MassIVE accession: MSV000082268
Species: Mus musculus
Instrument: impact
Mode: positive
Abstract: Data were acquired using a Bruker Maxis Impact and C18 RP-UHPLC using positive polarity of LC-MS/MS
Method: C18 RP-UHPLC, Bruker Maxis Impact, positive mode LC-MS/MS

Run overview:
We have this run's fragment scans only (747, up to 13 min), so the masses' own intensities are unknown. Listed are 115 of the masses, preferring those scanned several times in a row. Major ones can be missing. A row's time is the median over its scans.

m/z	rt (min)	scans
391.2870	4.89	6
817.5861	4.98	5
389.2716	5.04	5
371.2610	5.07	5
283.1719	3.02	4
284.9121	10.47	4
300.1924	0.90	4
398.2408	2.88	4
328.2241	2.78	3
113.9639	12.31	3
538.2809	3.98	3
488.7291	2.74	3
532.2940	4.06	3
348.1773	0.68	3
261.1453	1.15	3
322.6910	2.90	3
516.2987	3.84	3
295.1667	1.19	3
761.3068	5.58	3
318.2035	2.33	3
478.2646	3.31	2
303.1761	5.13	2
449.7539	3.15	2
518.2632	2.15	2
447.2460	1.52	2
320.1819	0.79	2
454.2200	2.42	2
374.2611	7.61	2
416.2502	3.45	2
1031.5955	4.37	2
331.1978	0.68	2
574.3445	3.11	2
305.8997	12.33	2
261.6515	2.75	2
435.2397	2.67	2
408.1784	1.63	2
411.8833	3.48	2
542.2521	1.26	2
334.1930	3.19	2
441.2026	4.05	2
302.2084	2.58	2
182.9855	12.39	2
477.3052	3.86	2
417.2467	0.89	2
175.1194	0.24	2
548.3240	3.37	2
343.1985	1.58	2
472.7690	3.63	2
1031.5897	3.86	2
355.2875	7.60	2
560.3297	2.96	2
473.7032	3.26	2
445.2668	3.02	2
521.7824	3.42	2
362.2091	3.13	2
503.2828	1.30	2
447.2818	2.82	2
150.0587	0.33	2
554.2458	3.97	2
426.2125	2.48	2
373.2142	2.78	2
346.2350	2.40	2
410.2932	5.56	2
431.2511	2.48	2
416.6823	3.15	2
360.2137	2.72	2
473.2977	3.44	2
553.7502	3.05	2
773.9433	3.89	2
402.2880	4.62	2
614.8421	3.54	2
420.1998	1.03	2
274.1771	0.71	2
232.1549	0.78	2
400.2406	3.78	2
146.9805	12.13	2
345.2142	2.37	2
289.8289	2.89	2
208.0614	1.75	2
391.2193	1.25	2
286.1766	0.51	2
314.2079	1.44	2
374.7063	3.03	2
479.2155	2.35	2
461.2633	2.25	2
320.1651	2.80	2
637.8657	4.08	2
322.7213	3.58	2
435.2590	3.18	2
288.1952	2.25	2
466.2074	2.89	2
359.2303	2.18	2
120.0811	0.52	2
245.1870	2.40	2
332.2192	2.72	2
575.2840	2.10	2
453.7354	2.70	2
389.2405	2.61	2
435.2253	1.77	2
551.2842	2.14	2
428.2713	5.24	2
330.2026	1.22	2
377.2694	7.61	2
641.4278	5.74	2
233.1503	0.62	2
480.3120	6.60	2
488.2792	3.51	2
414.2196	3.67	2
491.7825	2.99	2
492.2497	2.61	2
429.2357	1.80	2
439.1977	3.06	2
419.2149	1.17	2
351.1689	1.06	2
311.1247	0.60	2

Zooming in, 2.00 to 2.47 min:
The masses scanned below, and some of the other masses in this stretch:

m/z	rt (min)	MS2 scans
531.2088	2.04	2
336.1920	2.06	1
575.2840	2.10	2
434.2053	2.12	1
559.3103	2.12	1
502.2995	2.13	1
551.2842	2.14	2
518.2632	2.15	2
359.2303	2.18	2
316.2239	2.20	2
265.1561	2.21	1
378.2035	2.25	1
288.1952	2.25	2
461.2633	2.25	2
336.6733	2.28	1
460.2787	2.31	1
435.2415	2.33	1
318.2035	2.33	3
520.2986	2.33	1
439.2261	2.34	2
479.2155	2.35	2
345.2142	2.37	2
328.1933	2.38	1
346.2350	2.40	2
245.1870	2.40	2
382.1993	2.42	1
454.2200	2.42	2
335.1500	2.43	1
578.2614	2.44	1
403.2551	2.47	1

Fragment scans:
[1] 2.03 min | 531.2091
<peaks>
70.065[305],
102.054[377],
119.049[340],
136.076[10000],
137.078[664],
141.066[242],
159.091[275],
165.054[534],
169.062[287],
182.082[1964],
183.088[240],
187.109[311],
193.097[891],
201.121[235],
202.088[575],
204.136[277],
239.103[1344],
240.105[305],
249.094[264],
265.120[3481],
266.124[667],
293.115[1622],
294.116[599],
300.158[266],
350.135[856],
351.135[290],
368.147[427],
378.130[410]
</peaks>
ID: Fragment formulas: 350.135 C16H20N3O6+, 293.115 C14H17N2O5+, 265.120 C13H17N2O4+, 239.103 C11H15N2O4+, 193.097 C10H13N2O2+, 182.082 C9H12NO3+. Ion C25H31N4O9+, likely [M+H]+ of C25H30N4O9; structure open. Estimated probability 0.98. Likely class: Polypeptides.
Candidates for C25H30N4O9 [M+H]+, with the chance of each:
- 0.21 NC(Cc1ccc(O)cc1)C(=O)NC(CCC(=O)O)C(=O)NCC(=O)NC(Cc1ccc(O)cc1)C(=O)O (in silico)
- 0.79 other

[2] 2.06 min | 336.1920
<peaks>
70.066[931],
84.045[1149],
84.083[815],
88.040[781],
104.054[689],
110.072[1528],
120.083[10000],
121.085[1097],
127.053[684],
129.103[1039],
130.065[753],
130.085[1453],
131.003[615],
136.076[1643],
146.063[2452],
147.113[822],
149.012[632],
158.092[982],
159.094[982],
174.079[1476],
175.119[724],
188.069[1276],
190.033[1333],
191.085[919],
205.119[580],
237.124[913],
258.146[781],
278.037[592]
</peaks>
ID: By mass alone: 88.040 C3H6NO2+, 84.045 C4H6NO+, 70.066 C4H8N+. No confident formula. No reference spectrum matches.

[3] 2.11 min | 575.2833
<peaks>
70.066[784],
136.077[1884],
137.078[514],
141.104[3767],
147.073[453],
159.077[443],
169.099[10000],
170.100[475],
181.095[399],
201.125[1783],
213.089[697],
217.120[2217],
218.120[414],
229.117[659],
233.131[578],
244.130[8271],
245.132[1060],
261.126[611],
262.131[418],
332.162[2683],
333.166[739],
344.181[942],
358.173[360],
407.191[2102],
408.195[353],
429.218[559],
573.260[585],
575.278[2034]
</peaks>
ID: Assigned product ions: 407.191 C14H27N6O8+, 332.162 C17H22N3O4+, 244.130 C10H18N3O4+, 201.125 C9H17N2O3+, 169.099 C8H13N2O2+, 141.104 C7H13N2O+. Ion C27H39N6O8+, likely [M+H]+ of C27H38N6O8; structure open. Estimated probability 0.94. Likely class: Polypeptides.

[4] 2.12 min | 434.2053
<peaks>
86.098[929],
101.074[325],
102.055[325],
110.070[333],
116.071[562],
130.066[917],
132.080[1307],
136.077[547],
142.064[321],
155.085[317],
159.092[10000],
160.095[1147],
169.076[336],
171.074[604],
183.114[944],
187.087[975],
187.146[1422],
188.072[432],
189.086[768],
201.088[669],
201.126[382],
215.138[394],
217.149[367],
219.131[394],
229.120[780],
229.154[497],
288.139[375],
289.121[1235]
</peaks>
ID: By mass alone: 130.066 C9H8N+, 116.071 C5H10NO2+, 86.098 C5H12N+. No confident formula. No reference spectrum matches.

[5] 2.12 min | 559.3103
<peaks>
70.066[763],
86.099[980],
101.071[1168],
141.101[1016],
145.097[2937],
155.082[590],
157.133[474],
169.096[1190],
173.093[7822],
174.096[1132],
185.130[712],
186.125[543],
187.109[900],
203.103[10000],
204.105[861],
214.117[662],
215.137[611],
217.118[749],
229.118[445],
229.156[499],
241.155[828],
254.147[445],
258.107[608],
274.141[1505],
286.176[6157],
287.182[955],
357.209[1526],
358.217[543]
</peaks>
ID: Fragments: 274.141 C11H20N3O5+, 203.103 C8H15N2O4+, 187.109 C8H15N2O3+, 173.093 C7H13N2O3+, 145.097 C6H13N2O2+, 101.071 C4H9N2O+. Ion C24H43N6O9+, likely [M+H]+ of C24H42N6O9; structure open. Estimated probability 0.86. Likely class: Polypeptides.

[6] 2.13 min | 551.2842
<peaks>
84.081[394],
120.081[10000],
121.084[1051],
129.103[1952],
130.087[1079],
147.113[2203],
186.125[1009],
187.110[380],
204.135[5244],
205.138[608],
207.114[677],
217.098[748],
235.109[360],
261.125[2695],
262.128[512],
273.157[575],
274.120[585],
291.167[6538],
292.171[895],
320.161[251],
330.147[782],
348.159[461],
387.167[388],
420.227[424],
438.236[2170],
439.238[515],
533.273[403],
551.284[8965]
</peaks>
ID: Ion C25H39N6O8+, likely [M+H]+ of C25H38N6O8; structure open. Estimated probability 0.98. Likely class: Polypeptides.
Candidates for C25H38N6O8 [M+H]+, with the chance of each:
- 0.23 CC(=O)NC(C)C(=O)NC(Cc1ccccc1)C(=O)NC(CO)C(=O)NCC(=O)NC(CCCCN)C(=O)O (in silico)
- 0.77 other

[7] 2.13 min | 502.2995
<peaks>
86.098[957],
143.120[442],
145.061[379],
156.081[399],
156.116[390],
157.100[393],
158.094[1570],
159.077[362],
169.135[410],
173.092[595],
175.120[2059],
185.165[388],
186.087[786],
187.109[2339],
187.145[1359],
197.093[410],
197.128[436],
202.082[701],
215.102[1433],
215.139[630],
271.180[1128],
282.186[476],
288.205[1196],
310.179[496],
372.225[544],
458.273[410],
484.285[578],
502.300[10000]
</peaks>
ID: Fragments: 310.179 C15H24N3O4+, 288.205 C12H26N5O3+, 187.145 C9H19N2O2+, 187.109 C8H15N2O3+, 158.094 C6H12N3O2+, 86.098 C5H12N+. Ion C21H40N7O7+, likely [M+H]+ of C21H39N7O7; structure open. Estimated probability 0.77.

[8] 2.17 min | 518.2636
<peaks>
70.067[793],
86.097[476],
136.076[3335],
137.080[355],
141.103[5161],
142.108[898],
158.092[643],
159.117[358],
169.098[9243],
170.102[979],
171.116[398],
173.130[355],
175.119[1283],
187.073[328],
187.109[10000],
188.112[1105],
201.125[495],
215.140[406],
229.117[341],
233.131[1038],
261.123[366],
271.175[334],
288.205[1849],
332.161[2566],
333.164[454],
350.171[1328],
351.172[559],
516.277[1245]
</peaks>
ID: Ion C25H36N5O7+, likely [M+H]+ of C25H35N5O7; structure open. Estimated probability 0.94. Likely class: Polypeptides.
Candidates for C25H35N5O7 [M+H]+, with the chance of each:
- 0.08 CC(N)C(=O)N1CCCC1C(=O)NC(Cc1ccc(O)cc1)C(=O)N1CCCC1C(=O)NC(C)C(=O)O (in silico)
- 0.03 CC(NC(=O)C1CCCN1C(=O)C(C)NC(=O)C1CCCN1C(=O)C(N)Cc1ccc(O)cc1)C(=O)O (in silico)
- 0.89 other

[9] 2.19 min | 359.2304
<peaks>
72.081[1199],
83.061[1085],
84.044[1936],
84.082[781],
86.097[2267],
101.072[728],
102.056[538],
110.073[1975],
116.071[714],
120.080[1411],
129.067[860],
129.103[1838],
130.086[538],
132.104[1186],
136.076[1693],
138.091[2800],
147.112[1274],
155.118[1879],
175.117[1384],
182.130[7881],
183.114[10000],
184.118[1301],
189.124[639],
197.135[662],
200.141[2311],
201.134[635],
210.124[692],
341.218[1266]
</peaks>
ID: Precursor loses H2O to 341.218. Assigned ions: 183.114 C9H15N2O2+, 182.130 C9H16N3O+, 138.091 C8H12NO+. [M+H]+ of C16H30N4O5; a weak lead is Gln-Val-Leu, CC(C)CC(NC(=O)C(NC(=O)C(N)CCC(N)=O)C(C)C)C(=O)O or something close to it. Estimated probability 0.52.
Candidates for C16H30N4O5 [M+H]+, with the chance of each:
- 0.37 Gln-Val-Leu, CC(C)CC(NC(=O)C(NC(=O)C(N)CCC(N)=O)C(C)C)C(=O)O
- 0.11 Gln-Val-Ile, CCC(C)C(NC(=O)C(NC(=O)C(N)CCC(N)=O)C(C)C)C(=O)O
- 0.52 other

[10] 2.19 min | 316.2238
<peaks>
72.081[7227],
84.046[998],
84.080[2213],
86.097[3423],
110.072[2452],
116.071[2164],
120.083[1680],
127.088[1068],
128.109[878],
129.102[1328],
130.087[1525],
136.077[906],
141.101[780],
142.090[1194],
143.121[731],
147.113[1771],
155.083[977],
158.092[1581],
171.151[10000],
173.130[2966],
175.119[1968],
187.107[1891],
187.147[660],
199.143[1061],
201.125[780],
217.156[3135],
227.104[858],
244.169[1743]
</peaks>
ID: Ion C15H30N3O4+, likely [M+H]+ of C15H29N3O4; structure open. This scan alone may not settle the call. Estimated probability 0.89.

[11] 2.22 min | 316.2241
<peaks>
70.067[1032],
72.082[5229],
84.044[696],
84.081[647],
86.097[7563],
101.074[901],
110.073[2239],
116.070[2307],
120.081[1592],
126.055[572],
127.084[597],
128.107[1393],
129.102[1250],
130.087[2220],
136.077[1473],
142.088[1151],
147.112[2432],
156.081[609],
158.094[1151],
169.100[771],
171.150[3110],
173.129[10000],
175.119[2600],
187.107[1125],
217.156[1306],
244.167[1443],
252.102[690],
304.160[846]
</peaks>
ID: Ion C15H30N3O4+, likely [M+H]+ of C15H29N3O4; structure open. Estimated probability 0.94.

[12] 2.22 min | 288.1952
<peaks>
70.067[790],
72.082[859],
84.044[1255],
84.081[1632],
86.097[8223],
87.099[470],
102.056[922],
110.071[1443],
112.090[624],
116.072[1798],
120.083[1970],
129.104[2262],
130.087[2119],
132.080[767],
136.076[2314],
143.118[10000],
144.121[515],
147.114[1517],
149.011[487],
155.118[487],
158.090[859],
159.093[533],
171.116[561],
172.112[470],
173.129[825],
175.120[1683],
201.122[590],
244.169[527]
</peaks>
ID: Tentative composition C13H26N3O4+. Estimated probability 0.78.

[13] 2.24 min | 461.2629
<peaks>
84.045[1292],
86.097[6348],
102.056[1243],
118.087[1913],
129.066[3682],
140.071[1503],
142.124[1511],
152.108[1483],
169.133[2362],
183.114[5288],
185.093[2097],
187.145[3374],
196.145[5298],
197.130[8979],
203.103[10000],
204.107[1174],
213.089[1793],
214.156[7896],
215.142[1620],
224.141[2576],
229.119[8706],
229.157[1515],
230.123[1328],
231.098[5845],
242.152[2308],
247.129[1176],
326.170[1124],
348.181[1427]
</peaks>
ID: Tentative composition C20H37N4O8+. Estimated probability 0.69.
Candidates for C20H36N4O8 [M+H]+, with the chance of each:
- 0.11 CC(C)CC(N)C(=O)NC(C(=O)NC(CCC(=O)O)C(=O)NC(C(=O)O)C(C)C)C(C)O (in silico)
- 0.03 CCC(C)C(N)C(=O)NC(C(=O)NC(CCC(=O)O)C(=O)NC(C(=O)O)C(C)C)C(C)O (in silico)
- 0.86 other

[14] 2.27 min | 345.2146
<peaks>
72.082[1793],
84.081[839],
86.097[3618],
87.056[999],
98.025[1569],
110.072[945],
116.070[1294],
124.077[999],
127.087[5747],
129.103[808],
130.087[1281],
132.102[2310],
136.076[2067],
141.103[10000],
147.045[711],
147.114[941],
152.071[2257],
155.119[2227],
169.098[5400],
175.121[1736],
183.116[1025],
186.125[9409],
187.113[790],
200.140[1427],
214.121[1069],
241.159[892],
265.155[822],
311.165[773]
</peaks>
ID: Ion C15H29N4O5+, likely [M+H]+ of C15H28N4O5; structure open. Estimated probability 0.97.
Candidates for C15H28N4O5 [M+H]+, with the chance of each:
- 0.19 Asn-Val-Leu, CC(C)CC(NC(=O)C(NC(=O)C(N)CC(N)=O)C(C)C)C(=O)O
- 0.05 Asn-Val-Ile, CCC(C)C(NC(=O)C(NC(=O)C(N)CC(N)=O)C(C)C)C(=O)O
- 0.76 other

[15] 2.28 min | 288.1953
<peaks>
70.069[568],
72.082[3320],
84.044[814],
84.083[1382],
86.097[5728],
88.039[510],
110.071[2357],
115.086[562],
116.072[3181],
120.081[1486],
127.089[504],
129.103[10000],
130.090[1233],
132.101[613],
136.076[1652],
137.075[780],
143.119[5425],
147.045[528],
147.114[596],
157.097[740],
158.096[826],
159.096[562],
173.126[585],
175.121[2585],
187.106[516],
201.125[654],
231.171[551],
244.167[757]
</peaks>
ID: Ion C13H26N3O4+, likely [M+H]+ of C13H25N3O4; structure open. Estimated probability 0.94.
Candidates for C13H25N3O4 [M+H]+, with the chance of each:
- 0.07 Gly-Ile-Val, CCC(C)C(NC(=O)CN)C(=O)NC(C(=O)O)C(C)C
- 0.06 Gly-Val-Ile, CCC(C)C(NC(=O)C(NC(=O)CN)C(C)C)C(=O)O
- 0.87 other

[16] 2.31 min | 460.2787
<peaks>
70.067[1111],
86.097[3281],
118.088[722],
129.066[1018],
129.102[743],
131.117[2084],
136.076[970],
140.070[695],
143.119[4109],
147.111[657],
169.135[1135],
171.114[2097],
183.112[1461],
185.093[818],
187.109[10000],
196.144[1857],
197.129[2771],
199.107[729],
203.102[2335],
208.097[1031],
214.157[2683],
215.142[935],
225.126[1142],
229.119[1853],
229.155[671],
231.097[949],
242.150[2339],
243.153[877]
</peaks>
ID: Ion C20H38N5O7+, likely [M+H]+ of C20H37N5O7; structure open. This scan alone may not settle the call. Estimated probability 0.91.

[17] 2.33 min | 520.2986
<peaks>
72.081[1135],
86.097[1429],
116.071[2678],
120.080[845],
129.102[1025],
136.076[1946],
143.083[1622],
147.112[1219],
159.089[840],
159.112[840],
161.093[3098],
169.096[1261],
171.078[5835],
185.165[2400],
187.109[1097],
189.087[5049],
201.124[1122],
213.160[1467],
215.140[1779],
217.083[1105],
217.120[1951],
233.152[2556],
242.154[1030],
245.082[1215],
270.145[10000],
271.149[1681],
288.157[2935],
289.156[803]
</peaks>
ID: [M+H]+ of C22H41N5O9; a weak lead is Seryl-Threonyl-Valyl-Leucyl-Threonine, CC(C)CC(NC(=O)C(NC(=O)C(NC(=O)C(N)CO)C(C)O)C(C)C)C(=O)NC(C(=O)O)C(C)O or something close to it. Estimated probability 0.51. Likely class: Carboxylic acids and derivatives.
Candidates for C22H41N5O9 [M+H]+, with the chance of each:
- 0.18 Seryl-Threonyl-Valyl-Leucyl-Threonine, CC(C)CC(NC(=O)C(NC(=O)C(NC(=O)C(N)CO)C(C)O)C(C)C)C(=O)NC(C(=O)O)C(C)O
- 0.82 other

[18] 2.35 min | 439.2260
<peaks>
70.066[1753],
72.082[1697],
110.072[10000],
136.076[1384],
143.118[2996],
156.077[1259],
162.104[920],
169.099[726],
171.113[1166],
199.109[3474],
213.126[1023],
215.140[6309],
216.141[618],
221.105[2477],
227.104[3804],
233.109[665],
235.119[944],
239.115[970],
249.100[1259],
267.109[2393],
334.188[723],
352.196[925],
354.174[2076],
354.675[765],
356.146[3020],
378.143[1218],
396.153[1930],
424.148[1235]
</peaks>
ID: By mass alone: 72.082 C4H10N+, 70.066 C4H8N+. No confident formula. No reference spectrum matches.

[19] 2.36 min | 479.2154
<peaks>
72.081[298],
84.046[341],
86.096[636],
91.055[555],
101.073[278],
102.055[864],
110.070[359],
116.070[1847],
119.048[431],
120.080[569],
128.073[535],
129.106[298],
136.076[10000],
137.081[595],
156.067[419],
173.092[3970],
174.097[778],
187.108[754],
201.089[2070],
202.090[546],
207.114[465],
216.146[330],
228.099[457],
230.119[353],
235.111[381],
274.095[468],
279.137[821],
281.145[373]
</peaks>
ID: Ion C22H31N4O8+, likely [M+H]+ of C22H30N4O8; structure open. Estimated probability 0.95.

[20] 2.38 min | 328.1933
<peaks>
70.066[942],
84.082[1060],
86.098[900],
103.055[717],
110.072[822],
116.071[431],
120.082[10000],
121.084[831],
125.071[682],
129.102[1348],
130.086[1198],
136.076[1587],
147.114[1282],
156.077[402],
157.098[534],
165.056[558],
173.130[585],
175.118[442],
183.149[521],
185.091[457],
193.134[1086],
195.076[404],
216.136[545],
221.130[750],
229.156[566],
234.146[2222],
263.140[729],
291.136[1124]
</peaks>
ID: Tentative composition C20H26NO3+. The call may need more than this one scan. Estimated probability 0.72.

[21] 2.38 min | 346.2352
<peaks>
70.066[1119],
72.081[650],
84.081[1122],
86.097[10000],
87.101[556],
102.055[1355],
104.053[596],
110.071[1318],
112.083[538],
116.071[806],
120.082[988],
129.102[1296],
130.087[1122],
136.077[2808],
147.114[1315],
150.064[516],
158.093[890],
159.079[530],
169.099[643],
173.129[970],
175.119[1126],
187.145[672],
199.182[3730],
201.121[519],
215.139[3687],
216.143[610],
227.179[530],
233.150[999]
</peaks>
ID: Fragment formulas: 199.182 C11H23N2O+, 130.087 C6H12NO2+, 110.071 C5H8N3+, 102.055 C4H8NO2+, 86.097 C5H12N+, 84.081 C5H10N+. Ion C16H32N3O5+, likely [M+H]+ of C16H31N3O5; structure open. Estimated probability 0.94. Likely class: Polypeptides.

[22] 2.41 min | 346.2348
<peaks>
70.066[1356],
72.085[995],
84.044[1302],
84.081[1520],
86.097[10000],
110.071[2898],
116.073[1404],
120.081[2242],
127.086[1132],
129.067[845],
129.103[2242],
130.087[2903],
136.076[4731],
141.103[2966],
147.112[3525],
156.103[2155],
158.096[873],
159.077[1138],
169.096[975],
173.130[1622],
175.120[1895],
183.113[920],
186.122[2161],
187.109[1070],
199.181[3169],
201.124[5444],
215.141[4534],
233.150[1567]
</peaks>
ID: Ion C16H32N3O5+, likely [M+H]+ of C16H31N3O5; structure open. Estimated probability 0.93. Likely class: Polypeptides. This scan alone may not settle the call.

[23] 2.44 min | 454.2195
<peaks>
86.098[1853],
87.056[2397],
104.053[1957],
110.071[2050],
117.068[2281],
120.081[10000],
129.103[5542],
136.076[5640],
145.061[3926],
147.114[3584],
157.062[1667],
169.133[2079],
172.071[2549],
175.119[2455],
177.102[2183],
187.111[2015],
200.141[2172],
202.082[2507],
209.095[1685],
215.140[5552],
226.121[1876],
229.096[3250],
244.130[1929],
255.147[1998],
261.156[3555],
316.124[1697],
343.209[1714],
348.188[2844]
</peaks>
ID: By mass alone: 87.056 C3H7N2O+, 86.098 C5H12N+. No confident formula. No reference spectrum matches.

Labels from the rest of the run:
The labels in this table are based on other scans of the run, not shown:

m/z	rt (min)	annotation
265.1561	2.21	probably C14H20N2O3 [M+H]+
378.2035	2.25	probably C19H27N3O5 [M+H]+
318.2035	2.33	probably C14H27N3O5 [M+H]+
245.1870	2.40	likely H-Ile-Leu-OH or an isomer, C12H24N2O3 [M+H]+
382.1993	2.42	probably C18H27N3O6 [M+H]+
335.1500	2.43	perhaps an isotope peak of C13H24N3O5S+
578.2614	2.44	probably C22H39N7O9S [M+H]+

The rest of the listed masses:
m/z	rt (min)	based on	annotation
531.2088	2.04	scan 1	probably C25H30N4O9 [M+H]+
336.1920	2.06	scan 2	unassigned
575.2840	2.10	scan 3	probably C27H38N6O8 [M+H]+
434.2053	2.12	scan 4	unassigned
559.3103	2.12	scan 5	probably C24H42N6O9 [M+H]+
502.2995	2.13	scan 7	probably C21H39N7O7 [M+H]+
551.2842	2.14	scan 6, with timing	probably C25H38N6O8 [M+H]+, though it may just be [2M+Na]+ of the molecule that gives 265.1561 (C14H20N2O3)
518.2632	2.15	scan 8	probably C25H35N5O7 [M+H]+
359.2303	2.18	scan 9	tentatively Gln-Val-Leu or an isomer, C16H30N4O5 [M+H]+
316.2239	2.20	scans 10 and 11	probably C15H29N3O4 [M+H]+
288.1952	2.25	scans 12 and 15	probably C13H25N3O4 [M+H]+
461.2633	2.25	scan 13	tentatively C20H37N4O8+
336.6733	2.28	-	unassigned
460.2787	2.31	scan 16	probably C20H37N5O7 [M+H]+
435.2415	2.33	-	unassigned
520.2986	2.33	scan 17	tentatively Seryl-Threonyl-Valyl-Leucyl-Threonine or an isomer, C22H41N5O9 [M+H]+
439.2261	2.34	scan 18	unassigned
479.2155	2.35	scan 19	probably C22H30N4O8 [M+H]+
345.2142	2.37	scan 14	probably C15H28N4O5 [M+H]+
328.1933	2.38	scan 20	tentatively C20H26NO3+
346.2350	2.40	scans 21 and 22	probably C16H31N3O5 [M+H]+
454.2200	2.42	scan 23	unassigned
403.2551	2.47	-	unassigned